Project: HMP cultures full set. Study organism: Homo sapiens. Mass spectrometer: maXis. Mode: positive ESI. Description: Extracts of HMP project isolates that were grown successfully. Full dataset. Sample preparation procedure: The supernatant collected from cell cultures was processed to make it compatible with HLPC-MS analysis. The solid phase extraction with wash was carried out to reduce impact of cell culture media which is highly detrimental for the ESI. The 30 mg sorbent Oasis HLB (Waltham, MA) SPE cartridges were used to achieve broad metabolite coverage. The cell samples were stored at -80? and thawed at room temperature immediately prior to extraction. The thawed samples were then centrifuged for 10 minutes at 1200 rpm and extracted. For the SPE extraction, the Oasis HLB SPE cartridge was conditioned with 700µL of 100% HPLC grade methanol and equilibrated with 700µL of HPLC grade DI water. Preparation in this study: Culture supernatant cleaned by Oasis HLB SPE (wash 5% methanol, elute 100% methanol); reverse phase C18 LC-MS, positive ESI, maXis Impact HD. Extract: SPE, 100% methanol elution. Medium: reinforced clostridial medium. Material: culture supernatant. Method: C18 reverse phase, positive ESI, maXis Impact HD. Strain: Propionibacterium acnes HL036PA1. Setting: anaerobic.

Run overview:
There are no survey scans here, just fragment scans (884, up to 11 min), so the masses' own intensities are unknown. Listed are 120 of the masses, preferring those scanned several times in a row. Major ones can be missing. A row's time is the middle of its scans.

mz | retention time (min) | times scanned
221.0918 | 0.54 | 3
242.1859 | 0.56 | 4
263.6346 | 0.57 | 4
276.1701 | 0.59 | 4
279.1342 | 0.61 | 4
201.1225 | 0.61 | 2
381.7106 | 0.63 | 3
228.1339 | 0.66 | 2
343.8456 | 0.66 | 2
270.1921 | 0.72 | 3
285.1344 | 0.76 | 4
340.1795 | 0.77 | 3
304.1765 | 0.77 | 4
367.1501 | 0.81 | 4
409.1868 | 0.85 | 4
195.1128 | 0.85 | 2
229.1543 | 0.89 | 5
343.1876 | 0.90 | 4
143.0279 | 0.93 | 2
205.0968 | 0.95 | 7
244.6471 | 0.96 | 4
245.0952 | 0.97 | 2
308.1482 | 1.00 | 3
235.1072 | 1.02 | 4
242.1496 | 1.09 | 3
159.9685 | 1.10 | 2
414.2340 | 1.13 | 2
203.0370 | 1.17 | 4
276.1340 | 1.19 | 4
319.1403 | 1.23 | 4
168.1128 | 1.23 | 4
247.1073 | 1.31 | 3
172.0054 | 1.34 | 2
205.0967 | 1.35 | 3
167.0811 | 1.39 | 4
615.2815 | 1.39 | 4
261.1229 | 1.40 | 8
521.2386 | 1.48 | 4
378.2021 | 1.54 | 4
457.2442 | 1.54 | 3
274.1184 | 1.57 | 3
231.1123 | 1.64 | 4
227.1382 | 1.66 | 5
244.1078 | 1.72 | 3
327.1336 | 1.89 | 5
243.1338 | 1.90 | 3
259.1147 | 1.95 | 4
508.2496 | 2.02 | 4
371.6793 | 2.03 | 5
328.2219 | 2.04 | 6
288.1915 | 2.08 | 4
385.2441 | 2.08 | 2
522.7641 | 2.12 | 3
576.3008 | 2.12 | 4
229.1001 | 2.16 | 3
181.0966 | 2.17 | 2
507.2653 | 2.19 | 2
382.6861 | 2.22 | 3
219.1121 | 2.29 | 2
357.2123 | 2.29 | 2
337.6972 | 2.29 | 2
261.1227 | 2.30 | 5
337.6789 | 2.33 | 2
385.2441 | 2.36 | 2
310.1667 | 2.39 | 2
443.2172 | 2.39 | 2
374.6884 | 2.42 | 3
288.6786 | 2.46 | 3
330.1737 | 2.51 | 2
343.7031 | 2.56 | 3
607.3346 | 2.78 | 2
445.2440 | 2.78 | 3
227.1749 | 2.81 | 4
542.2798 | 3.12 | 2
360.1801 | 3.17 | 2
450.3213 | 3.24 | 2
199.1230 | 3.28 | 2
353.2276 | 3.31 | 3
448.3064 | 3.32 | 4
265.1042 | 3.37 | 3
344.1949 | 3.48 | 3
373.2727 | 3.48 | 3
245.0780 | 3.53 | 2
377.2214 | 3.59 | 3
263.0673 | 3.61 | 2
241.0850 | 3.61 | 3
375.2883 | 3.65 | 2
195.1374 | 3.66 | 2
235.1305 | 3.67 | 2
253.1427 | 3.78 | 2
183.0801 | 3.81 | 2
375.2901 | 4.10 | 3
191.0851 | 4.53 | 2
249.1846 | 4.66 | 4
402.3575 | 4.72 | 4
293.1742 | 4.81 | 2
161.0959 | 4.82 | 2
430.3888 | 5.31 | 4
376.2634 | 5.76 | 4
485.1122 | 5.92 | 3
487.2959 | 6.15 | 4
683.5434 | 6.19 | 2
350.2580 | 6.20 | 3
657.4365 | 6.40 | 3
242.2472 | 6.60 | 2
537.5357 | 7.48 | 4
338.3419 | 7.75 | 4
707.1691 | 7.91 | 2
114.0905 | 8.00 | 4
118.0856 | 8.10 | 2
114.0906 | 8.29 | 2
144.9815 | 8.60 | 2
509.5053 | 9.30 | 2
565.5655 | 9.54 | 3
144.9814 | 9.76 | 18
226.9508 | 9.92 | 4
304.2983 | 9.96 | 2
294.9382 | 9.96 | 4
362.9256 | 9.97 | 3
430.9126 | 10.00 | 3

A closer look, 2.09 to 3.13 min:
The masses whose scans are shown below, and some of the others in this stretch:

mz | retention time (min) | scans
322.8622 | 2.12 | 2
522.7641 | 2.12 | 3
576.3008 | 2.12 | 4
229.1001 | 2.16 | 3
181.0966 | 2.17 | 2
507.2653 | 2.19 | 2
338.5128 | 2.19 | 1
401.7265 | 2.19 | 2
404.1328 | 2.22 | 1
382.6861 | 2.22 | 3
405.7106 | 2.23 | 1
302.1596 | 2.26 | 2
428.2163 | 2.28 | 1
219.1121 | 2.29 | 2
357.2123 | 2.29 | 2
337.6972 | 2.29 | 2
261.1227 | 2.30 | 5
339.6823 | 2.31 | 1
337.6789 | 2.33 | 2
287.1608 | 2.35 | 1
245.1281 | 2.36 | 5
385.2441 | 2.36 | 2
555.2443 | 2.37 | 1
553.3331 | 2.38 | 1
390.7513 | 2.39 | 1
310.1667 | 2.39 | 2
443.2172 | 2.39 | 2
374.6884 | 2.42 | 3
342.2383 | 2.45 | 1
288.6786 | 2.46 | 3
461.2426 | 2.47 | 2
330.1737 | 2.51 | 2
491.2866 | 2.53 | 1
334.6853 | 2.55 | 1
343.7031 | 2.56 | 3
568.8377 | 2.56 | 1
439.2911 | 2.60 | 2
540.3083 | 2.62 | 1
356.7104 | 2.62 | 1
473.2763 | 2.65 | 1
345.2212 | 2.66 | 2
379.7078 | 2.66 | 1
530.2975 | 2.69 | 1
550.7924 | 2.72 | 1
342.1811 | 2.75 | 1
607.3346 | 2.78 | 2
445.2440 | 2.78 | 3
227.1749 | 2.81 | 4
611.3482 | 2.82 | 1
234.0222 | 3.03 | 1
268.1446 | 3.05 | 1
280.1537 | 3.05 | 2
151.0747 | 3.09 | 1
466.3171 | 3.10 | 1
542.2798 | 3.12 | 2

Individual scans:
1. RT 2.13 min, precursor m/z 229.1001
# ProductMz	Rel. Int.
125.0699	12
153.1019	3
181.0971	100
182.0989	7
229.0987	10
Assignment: Tentatively cyclo(methionylpropyl), CSCCC1NC(=O)C2CCCN2C1=O or a related isomer (C10H16N2O2S, [M+H]+). Confidence 0.60.
Annotated peaks:
  125.0699 = C6H9N2O+
  181.0971 = C9H13N2O2+ (CH4S lost)
  229.0987 = C10H17N2O2S+ (precursor)

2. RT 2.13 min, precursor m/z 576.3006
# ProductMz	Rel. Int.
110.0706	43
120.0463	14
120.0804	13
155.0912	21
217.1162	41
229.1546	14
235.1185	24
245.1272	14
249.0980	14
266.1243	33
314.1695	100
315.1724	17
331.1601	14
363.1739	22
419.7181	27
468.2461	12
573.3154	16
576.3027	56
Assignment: Tentative composition C28H42N5O8+. This scan alone may not settle the call. Confidence 0.68.
Annotated peaks:
  110.0706 = C5H8N3+
  120.0804 = C8H10N+
  155.0912 = C6H11N4O+
  217.1162 = C9H17N2O4+
  229.1546 = C11H21N2O3+
  235.1185 = C11H15N4O2+
  245.1272 = C14H17N2O2+
  249.0980 = C11H13N4O3+
  266.1243 = C11H16N5O3+
  314.1695 = C14H24N3O5+
  331.1601 = C13H23N4O6+
  363.1739 = C15H27N2O8+
  576.3027 = C28H42N5O8+ (precursor)

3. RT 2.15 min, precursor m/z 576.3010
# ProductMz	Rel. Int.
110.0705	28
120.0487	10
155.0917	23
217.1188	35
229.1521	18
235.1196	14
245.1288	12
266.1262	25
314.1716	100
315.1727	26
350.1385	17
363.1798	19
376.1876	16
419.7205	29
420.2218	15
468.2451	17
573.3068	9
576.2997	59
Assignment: Tentative composition C28H42N5O8+. This scan alone may not settle the call. Confidence 0.71.
Annotated peaks:
  110.0705 = C5H8N3+
  155.0917 = C6H11N4O+
  217.1188 = C9H17N2O4+
  245.1288 = C14H17N2O2+
  266.1262 = C16H16N3O+
  363.1798 = C20H27O6+
  376.1876 = C19H26N3O5+
  420.2218 = C20H30N5O5+
  576.2997 = C28H42N5O8+ (precursor)

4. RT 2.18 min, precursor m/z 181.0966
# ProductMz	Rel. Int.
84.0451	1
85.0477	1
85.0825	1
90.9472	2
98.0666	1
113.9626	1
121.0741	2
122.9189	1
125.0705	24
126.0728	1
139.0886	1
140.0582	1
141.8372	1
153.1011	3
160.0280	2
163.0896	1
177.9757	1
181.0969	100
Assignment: Composition C9H13N2O2+; not identified further. Possibly formed in the source. Confidence 0.94.
Annotated peaks:
  84.0451 = C4H6NO+ (C5H7NO lost)
  125.0705 = C6H9N2O+ (C3H4O lost)
  153.1011 = C8H13N2O+ (CO lost)
  181.0969 = C9H13N2O2+ (precursor)

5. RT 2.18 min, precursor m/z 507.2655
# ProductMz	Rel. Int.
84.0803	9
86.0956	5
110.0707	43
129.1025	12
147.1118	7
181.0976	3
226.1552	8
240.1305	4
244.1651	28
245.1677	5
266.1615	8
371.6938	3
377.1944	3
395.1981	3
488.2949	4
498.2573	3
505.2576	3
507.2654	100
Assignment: Small ions: 147.1118 C6H15N2O2+, 129.1025 C6H13N2O+, 86.0956 C5H12N+, 84.0803 C5H10N+.

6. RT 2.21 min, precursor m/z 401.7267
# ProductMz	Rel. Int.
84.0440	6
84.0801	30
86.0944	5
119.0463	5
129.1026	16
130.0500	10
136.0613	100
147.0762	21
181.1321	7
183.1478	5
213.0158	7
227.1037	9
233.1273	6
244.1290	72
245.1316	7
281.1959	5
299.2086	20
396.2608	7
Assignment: Small ions: 130.0500 C5H8NO3+, 129.1026 C6H13N2O+, 84.0801 C5H10N+, 84.0440 C4H6NO+.

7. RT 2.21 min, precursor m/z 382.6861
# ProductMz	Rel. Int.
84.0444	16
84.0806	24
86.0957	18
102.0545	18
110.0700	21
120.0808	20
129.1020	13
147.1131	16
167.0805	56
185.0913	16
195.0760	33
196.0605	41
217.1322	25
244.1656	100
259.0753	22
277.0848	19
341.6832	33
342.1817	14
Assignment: Small ions: 120.0808 C8H10N+, 102.0545 C4H8NO2+, 86.0957 C5H12N+, 84.0806 C5H10N+, 84.0444 C4H6NO+.

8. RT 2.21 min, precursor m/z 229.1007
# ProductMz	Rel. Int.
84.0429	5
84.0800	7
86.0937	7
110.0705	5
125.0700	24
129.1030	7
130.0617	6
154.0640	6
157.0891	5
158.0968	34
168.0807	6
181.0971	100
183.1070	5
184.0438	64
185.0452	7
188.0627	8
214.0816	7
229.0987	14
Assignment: Tentatively cyclo(methionylpropyl), CSCCC1NC(=O)C2CCCN2C1=O or a related isomer (C10H16N2O2S, [M+H]+). Confidence 0.58. Class: Carboxylic acids and derivatives. This scan alone may not settle the call.
Annotated peaks:
  84.0429 = C4H6NO+
  84.0800 = C5H10N+
  125.0700 = C6H9N2O+
  181.0971 = C9H13N2O2+ (CH4S lost)
  229.0987 = C10H17N2O2S+ (precursor)

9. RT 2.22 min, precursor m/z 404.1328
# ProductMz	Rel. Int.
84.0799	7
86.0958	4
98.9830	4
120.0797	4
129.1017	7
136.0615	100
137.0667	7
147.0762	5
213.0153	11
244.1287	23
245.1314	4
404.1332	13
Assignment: C14H23N5O7P+; most likely C14H22N5O7P as [M+H]+. No structure assigned. Confidence 0.96.
Annotated peaks:
  84.0799 = C5H10N+
  129.1017 = C6H13N2O+
  147.0762 = C5H11N2O3+
  404.1332 = C14H23N5O7P+ (precursor)

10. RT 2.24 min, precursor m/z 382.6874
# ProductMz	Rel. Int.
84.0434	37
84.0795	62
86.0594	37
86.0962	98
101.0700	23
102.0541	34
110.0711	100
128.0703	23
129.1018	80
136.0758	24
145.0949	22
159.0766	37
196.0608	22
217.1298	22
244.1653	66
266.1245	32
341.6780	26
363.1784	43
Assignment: Small ions: 136.0758 C8H10NO+, 102.0541 C4H8NO2+, 101.0700 C4H9N2O+, 86.0962 C5H12N+, 86.0594 C4H8NO+, 84.0795 C5H10N+.

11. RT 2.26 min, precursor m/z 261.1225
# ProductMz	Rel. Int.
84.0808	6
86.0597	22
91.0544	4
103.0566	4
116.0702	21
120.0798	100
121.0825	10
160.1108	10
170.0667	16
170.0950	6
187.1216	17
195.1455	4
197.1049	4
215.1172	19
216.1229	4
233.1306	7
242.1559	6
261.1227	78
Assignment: Composition C14H17N2O3+; not identified further. Confidence 1.00. Class: Carboxylic acids and derivatives.
Annotated peaks:
  84.0808 = C5H10N+
  86.0597 = C4H8NO+
  116.0702 = C5H10NO2+
  120.0798 = C8H10N+
  160.1108 = C11H14N+
  170.0667 = C7H10N2O3+•
  170.0950 = C12H12N+ (C2H5NO3 lost)
  187.1216 = C12H15N2+ (C2H2O3 lost)
  215.1172 = C13H15N2O+ (CH2O2 lost)
  261.1227 = C14H17N2O3+ (precursor)

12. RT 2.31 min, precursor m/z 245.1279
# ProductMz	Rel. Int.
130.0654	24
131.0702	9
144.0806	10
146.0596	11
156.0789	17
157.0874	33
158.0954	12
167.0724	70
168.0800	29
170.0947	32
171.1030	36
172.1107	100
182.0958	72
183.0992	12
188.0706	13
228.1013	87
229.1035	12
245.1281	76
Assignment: Composition C14H17N2O2+; not identified further. Confidence 1.00.
Annotated peaks:
  130.0654 = C9H8N+
  144.0806 = C10H10N+
  146.0596 = C9H8NO+ (C5H9NO lost)
  156.0789 = C11H10N+ (C3H7NO2 lost)
  157.0874 = C11H11N+•
  158.0954 = C11H12N+ (C3H5NO2 lost)
  167.0724 = C12H9N+•
  168.0800 = C12H10N+ (C2H7NO2 lost)
  170.0947 = C12H12N+ (C2H5NO2 lost)
  171.1030 = C12H13N+•
  172.1107 = C12H14N+ (C2H3NO2 lost)
  182.0958 = C13H12N+ (CH5NO2 lost)
  188.0706 = C11H10NO2+ (C3H7N lost)
  228.1013 = C14H14NO2+ (NH3 lost)
  245.1281 = C14H17N2O2+ (precursor)

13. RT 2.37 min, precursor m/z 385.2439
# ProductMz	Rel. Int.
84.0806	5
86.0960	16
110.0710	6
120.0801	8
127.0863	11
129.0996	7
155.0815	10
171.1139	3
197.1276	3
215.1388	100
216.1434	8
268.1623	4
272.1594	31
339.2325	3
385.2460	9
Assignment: C18H33N4O5+; most likely C18H32N4O5 as [M+H]+. No structure assigned. Confidence 0.96.
Chance of each structure for C18H32N4O5 [M+H]+:
  CCC(C)C(N)C(=O)NCC(=O)N1CCCC1C(=O)NC(C(=O)O)C(C)C (in silico) 0.11
  CC(C)CC(N)C(=O)NCC(=O)N1CCCC1C(=O)NC(C(=O)O)C(C)C (in silico) 0.11
  other 0.78
Annotated peaks:
  84.0806 = C5H10N+
  86.0960 = C5H12N+
  110.0710 = C5H8N3+
  120.0801 = C8H10N+
  127.0863 = C6H11N2O+
  155.0815 = C7H11N2O2+
  215.1388 = C10H19N2O3+
  268.1623 = C13H22N3O3+
  272.1594 = C12H22N3O4+
  385.2460 = C18H33N4O5+ (precursor)

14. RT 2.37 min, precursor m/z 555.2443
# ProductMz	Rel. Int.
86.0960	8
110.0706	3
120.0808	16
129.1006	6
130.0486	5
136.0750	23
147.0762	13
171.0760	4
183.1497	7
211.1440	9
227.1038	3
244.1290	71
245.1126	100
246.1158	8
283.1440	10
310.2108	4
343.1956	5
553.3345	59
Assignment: C28H35N4O8+; most likely C28H34N4O8 as [M+H]+. No structure assigned. Confidence 0.97. Class: Polypeptides.
Chance of each structure for C28H34N4O8 [M+H]+:
  NC(Cc1ccccc1)C(=O)NC(Cc1ccc(O)cc1)C(=O)N1CCCC1C(=O)NC(CCC(=O)O)C(=O)O (in silico) 0.21
  other 0.79
Annotated peaks:
  86.0960 = C5H12N+
  120.0808 = C8H10N+
  129.1006 = C6H13N2O+
  130.0486 = C5H8NO3+
  136.0750 = C8H10NO+
  147.0762 = C5H11N2O3+
  183.1497 = C10H19N2O+
  211.1440 = C11H19N2O2+
  244.1290 = C10H18N3O4+
  245.1126 = C10H17N2O5+
  283.1440 = C17H19N2O2+
  310.2108 = C16H28N3O3+
  343.1956 = C15H27N4O5+

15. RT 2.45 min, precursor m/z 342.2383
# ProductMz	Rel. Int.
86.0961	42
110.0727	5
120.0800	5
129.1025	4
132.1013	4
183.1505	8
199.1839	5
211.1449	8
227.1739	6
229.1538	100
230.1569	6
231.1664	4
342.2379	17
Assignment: [M+H]+ of C17H31N3O4: diprotin A, CCC(C)C(N)C(=O)N1CCCC1C(=O)NC(C(=O)O)C(C)CC, or an isomer much like it. Confidence 0.91. Class: Carboxylic acids and derivatives.
Chance of each structure for C17H31N3O4 [M+H]+:
  diprotin A, CCC(C)C(N)C(=O)N1CCCC1C(=O)NC(C(=O)O)C(C)CC 0.32
  Leu-Pro-Ile, CCC(C)C(NC(=O)C1CCCN1C(=O)C(N)CC(C)C)C(=O)O 0.06
  Ile-Pro-Leu, CCC(C)C(N)C(=O)N1CCCC1C(=O)NC(CC(C)C)C(=O)O 0.04
  Leu-Pro-Leu, CC(C)CC(N)C(=O)N1CCCC1C(=O)NC(CC(C)C)C(=O)O 0.03
  other 0.55
Annotated peaks:
  86.0961 = C5H12N+
  120.0800 = C8H10N+
  132.1013 = C6H14NO2+
  227.1739 = C12H23N2O2+
  229.1538 = C11H21N2O3+
  342.2379 = C17H32N3O4+ (precursor)

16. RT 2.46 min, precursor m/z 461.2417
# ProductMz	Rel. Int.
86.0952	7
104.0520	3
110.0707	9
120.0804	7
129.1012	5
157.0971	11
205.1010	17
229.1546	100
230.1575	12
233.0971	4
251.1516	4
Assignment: Composition C20H37N4O6S+; not identified further. Confidence 1.00. Class: Carboxylic acids and derivatives.
Annotated peaks:
  86.0952 = C5H12N+
  110.0707 = C5H8N3+
  120.0804 = C8H10N+
  129.1012 = C6H13N2O+
  157.0971 = C7H13N2O2+
  229.1546 = C11H21N2O3+

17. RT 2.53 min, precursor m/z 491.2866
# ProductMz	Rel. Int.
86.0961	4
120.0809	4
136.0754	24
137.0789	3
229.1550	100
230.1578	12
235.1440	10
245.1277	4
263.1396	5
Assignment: Composition C25H39N4O6+; not identified further. Confidence 0.99. Class: Carboxylic acids and derivatives.
Annotated peaks:
  86.0961 = C5H12N+
  136.0754 = C8H10NO+
  229.1550 = C11H21N2O3+
  235.1440 = C13H19N2O2+
  263.1396 = C14H19N2O3+

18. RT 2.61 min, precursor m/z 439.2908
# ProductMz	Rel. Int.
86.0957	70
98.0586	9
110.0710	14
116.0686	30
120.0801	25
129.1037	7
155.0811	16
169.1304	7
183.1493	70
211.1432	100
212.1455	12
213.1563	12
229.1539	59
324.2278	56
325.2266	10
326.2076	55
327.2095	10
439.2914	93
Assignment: C22H39N4O5+; most likely C22H38N4O5 as [M+H]+. No structure assigned. Confidence 0.95. Class: Polypeptides.
Chance of each structure for C22H38N4O5 [M+H]+:
  CC(C)CC(N)C(=O)N1CCCC1C(=O)NC(CC(C)C)C(=O)N1CCCC1C(=O)O (in silico) 0.07
  CCC(C)C(N)C(=O)N1CCCC1C(=O)NC(CC(C)C)C(=O)N1CCCC1C(=O)O (in silico) 0.04
  CCC(C)C(NC(=O)C1CCCN1C(=O)C(N)CC(C)C)C(=O)N1CCCC1C(=O)O (in silico) 0.03
  other 0.86
Annotated peaks:
  86.0957 = C5H12N+
  98.0586 = C5H8NO+
  110.0710 = C5H8N3+
  120.0801 = C8H10N+
  155.0811 = C7H11N2O2+
  183.1493 = C10H19N2O+
  211.1432 = C11H19N2O2+
  229.1539 = C11H21N2O3+
  324.2278 = C17H30N3O3+
  325.2266 = C21H29N2O+
  439.2914 = C22H39N4O5+ (precursor)

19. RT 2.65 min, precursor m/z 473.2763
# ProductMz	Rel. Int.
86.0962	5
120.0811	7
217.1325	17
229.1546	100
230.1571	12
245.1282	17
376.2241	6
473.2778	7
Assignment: C25H37N4O5+; most likely C25H36N4O5 as [M+H]+. No structure assigned. Confidence 1.00. Class: Polypeptides.
Chance of each structure for C25H36N4O5 [M+H]+:
  CCC(C)C(NC(=O)C1CCCN1C(=O)C(Cc1ccccc1)NC(=O)C1CCCN1)C(=O)O (in silico) 0.19
  CC(C)CC(NC(=O)C1CCCN1C(=O)C(Cc1ccccc1)NC(=O)C1CCCN1)C(=O)O (in silico) 0.03
  other 0.78
Annotated peaks:
  86.0962 = C5H12N+
  120.0811 = C8H10N+
  217.1325 = C13H17N2O+
  229.1546 = C11H21N2O3+
  245.1282 = C14H17N2O2+
  473.2778 = C25H37N4O5+ (precursor)

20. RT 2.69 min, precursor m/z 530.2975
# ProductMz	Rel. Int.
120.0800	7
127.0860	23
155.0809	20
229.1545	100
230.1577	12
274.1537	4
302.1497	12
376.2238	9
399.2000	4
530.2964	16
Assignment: C27H40N5O6+; most likely C27H39N5O6 as [M+H]+. No structure assigned. Confidence 0.99. Class: Polypeptides.
Chance of each structure for C27H39N5O6 [M+H]+:
  CCC(C)C(NC(=O)C1CCCN1C(=O)C(Cc1ccccc1)NC(=O)C1CCCN1C(=O)CN)C(=O)O 0.49
  CC(C)CC(NC(=O)C1CCCN1C(=O)C(Cc1ccccc1)NC(=O)C1CCCN1C(=O)CN)C(=O)O 0.21
  other 0.30
Annotated peaks:
  120.0800 = C8H10N+
  127.0860 = C6H11N2O+
  155.0809 = C7H11N2O2+
  229.1545 = C11H21N2O3+
  302.1497 = C16H20N3O3+
  530.2964 = C27H40N5O6+ (precursor)

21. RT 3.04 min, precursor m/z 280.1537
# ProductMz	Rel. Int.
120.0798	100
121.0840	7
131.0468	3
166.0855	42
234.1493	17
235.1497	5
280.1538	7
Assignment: Composition C15H22NO4+; not identified further. Confidence 1.00.
Annotated peaks:
  120.0798 = C8H10N+
  166.0855 = C9H12NO2+
  234.1493 = C14H20NO2+ (CH2O2 lost)
  280.1538 = C15H22NO4+ (precursor)

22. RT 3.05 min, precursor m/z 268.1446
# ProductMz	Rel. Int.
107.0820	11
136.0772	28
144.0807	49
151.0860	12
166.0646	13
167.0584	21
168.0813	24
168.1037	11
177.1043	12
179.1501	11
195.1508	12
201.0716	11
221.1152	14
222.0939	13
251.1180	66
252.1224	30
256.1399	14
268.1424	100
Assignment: C16H18N3O+; most likely C16H17N3O as [M+H]+. No structure assigned.

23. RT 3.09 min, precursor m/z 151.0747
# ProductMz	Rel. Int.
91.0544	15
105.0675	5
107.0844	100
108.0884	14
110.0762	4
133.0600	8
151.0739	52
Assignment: C9H11O2+; most likely C9H10O2 as [M+H]+. No structure assigned. This scan alone may not settle the call. Confidence 0.90.
Chance of each structure for C9H10O2 [M+H]+:
  3,4-Dimethylbenzoic acid, Cc1ccc(C(=O)O)cc1C 0.08
  3,5-dimethylbenzoic acid, Cc1cc(C)cc(C(=O)O)c1 0.04
  other 0.88
Annotated peaks:
  91.0544 = C7H7+ (C2H4O2 lost)
  107.0844 = C8H11+ (CO2 lost)
  151.0739 = C9H11O2+ (precursor)

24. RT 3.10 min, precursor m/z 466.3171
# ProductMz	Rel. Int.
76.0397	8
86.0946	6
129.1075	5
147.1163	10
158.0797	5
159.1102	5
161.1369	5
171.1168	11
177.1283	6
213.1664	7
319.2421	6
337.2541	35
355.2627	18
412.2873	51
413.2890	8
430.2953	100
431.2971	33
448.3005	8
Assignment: Tentatively glycohyocholic acid, CC(CCC(=O)NCC(=O)O)C1CCC2C3C(O)C(O)C4CC(O)CCC4(C)C3CCC12C or a related isomer (C26H43NO6, [M+H]+). Confidence 0.57. Class: Steroids and steroid derivatives.
Annotated peaks:
  76.0397 = C2H6NO2+
  147.1163 = C11H15+
  158.0797 = C7H12NO3+
  171.1168 = C13H15+
  319.2421 = C24H31+
  355.2627 = C24H35O2+
  430.2953 = C26H40NO4+ (2 H2O lost)
  448.3005 = C26H42NO5+ (H2O lost)

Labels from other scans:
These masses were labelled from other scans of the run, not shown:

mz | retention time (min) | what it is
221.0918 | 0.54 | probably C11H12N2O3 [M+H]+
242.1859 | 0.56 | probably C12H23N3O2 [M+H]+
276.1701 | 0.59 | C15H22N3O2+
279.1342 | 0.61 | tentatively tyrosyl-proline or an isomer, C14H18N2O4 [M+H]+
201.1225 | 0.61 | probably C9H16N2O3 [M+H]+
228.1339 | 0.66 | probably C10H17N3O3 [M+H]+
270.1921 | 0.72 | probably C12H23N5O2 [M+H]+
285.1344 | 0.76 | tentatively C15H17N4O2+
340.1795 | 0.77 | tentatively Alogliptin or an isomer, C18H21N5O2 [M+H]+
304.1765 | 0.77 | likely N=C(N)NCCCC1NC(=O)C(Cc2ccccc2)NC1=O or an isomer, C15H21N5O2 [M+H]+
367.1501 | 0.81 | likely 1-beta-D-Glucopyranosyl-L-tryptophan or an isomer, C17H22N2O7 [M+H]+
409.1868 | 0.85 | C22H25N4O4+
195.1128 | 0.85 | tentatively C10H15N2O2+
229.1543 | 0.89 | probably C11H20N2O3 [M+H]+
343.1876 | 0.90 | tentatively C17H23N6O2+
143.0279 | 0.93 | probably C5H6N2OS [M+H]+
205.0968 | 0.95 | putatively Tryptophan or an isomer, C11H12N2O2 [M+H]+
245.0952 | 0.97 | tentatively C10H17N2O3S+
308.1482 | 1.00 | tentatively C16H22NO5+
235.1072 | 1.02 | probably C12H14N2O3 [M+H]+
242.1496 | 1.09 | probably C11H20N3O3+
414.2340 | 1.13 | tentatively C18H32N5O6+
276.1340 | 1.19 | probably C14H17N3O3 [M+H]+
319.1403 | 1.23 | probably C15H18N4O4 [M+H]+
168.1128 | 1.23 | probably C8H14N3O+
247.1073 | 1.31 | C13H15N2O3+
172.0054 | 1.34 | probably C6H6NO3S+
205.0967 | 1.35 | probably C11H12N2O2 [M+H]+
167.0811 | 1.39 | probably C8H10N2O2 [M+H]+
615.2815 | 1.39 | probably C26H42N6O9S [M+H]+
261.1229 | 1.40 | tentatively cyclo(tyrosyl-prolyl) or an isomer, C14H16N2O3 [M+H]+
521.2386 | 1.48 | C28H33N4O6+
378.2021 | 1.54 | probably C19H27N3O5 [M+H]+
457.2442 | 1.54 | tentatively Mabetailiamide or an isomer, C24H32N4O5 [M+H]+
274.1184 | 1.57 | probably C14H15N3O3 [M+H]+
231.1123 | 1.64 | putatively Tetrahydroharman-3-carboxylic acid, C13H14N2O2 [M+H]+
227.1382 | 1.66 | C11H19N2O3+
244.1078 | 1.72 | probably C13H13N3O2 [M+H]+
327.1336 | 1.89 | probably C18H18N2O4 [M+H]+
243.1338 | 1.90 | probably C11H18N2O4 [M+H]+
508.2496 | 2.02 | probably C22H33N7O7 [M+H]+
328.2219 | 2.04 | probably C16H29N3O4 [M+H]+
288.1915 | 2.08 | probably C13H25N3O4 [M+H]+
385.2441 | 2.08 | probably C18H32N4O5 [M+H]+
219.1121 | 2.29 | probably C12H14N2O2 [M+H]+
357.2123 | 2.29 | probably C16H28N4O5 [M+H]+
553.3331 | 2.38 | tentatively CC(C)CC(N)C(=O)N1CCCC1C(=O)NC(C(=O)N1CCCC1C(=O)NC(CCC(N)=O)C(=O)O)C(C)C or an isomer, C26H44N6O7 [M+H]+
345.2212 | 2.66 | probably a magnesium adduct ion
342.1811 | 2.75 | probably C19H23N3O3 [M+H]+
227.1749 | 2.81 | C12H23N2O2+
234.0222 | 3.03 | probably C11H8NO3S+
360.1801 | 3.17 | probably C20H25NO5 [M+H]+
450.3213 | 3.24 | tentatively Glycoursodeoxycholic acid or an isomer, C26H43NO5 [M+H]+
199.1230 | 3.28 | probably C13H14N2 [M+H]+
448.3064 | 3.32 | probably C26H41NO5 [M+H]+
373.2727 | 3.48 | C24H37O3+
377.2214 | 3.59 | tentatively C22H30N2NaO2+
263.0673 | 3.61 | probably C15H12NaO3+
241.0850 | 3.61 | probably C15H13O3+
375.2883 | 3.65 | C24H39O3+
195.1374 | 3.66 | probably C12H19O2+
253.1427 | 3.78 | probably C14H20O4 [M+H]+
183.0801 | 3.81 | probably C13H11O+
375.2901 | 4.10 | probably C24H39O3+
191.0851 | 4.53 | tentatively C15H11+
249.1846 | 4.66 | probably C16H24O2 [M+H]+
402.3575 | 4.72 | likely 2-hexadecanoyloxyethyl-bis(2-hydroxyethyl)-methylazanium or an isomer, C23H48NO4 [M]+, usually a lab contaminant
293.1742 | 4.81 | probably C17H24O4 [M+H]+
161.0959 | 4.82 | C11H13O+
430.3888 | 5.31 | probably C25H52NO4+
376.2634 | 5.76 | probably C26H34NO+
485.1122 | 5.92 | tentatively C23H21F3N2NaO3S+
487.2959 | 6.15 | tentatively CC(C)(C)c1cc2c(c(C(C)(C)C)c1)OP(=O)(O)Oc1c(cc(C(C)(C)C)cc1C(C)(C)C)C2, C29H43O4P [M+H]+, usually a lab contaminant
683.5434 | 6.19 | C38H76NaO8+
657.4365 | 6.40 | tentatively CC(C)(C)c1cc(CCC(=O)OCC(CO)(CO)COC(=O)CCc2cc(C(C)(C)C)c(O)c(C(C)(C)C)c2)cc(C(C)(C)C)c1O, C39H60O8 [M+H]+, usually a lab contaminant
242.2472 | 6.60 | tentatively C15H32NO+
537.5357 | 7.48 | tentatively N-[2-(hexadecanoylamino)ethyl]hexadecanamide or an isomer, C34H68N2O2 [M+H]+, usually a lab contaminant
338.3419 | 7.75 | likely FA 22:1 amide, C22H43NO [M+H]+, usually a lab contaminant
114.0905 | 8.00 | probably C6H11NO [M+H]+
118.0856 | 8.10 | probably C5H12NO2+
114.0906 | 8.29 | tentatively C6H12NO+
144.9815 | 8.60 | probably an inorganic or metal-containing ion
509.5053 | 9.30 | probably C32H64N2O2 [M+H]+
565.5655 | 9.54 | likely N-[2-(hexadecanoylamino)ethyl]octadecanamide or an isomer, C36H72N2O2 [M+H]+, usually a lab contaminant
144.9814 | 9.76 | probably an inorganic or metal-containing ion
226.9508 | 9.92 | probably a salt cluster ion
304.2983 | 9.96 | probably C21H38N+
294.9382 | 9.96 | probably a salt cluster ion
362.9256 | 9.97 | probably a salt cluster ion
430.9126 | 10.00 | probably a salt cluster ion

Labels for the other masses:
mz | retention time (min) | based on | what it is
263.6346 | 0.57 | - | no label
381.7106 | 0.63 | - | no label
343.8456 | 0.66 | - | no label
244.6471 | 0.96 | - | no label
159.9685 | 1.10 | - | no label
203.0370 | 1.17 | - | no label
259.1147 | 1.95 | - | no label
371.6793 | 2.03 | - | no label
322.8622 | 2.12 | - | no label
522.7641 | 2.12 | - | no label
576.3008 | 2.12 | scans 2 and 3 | tentatively C28H42N5O8+
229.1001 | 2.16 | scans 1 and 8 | tentatively cyclo(methionylpropyl) or an isomer, C10H16N2O2S [M+H]+
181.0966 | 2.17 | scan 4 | C9H13N2O2+
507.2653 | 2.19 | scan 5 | no label
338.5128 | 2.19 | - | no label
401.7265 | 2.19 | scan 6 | no label
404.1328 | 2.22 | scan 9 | probably C14H22N5O7P [M+H]+
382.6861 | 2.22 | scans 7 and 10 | no label
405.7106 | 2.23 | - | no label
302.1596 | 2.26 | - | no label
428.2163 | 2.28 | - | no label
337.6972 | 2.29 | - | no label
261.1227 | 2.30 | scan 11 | C14H17N2O3+
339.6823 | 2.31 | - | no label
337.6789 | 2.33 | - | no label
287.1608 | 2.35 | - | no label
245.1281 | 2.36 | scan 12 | C14H17N2O2+
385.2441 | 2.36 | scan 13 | probably C18H32N4O5 [M+H]+
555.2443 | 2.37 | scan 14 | probably C28H34N4O8 [M+H]+
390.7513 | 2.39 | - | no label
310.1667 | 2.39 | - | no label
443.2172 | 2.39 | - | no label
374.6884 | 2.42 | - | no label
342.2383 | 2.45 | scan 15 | diprotin A or an isomer, C17H31N3O4 [M+H]+
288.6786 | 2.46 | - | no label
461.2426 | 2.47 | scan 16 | C20H37N4O6S+
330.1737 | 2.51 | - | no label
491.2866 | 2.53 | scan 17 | C25H39N4O6+
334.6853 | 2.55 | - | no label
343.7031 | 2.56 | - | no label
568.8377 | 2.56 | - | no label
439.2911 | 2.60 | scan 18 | probably C22H38N4O5 [M+H]+
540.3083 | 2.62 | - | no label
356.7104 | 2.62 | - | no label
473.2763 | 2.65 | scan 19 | probably C25H36N4O5 [M+H]+
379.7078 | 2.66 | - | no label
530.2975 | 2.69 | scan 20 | probably C27H39N5O6 [M+H]+
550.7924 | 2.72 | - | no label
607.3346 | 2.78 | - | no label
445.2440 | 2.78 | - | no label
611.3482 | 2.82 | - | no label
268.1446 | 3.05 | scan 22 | probably C16H17N3O [M+H]+
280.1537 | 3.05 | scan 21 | C15H22NO4+
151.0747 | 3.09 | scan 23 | probably C9H10O2 [M+H]+
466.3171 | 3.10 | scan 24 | tentatively glycohyocholic acid or an isomer, C26H43NO6 [M+H]+
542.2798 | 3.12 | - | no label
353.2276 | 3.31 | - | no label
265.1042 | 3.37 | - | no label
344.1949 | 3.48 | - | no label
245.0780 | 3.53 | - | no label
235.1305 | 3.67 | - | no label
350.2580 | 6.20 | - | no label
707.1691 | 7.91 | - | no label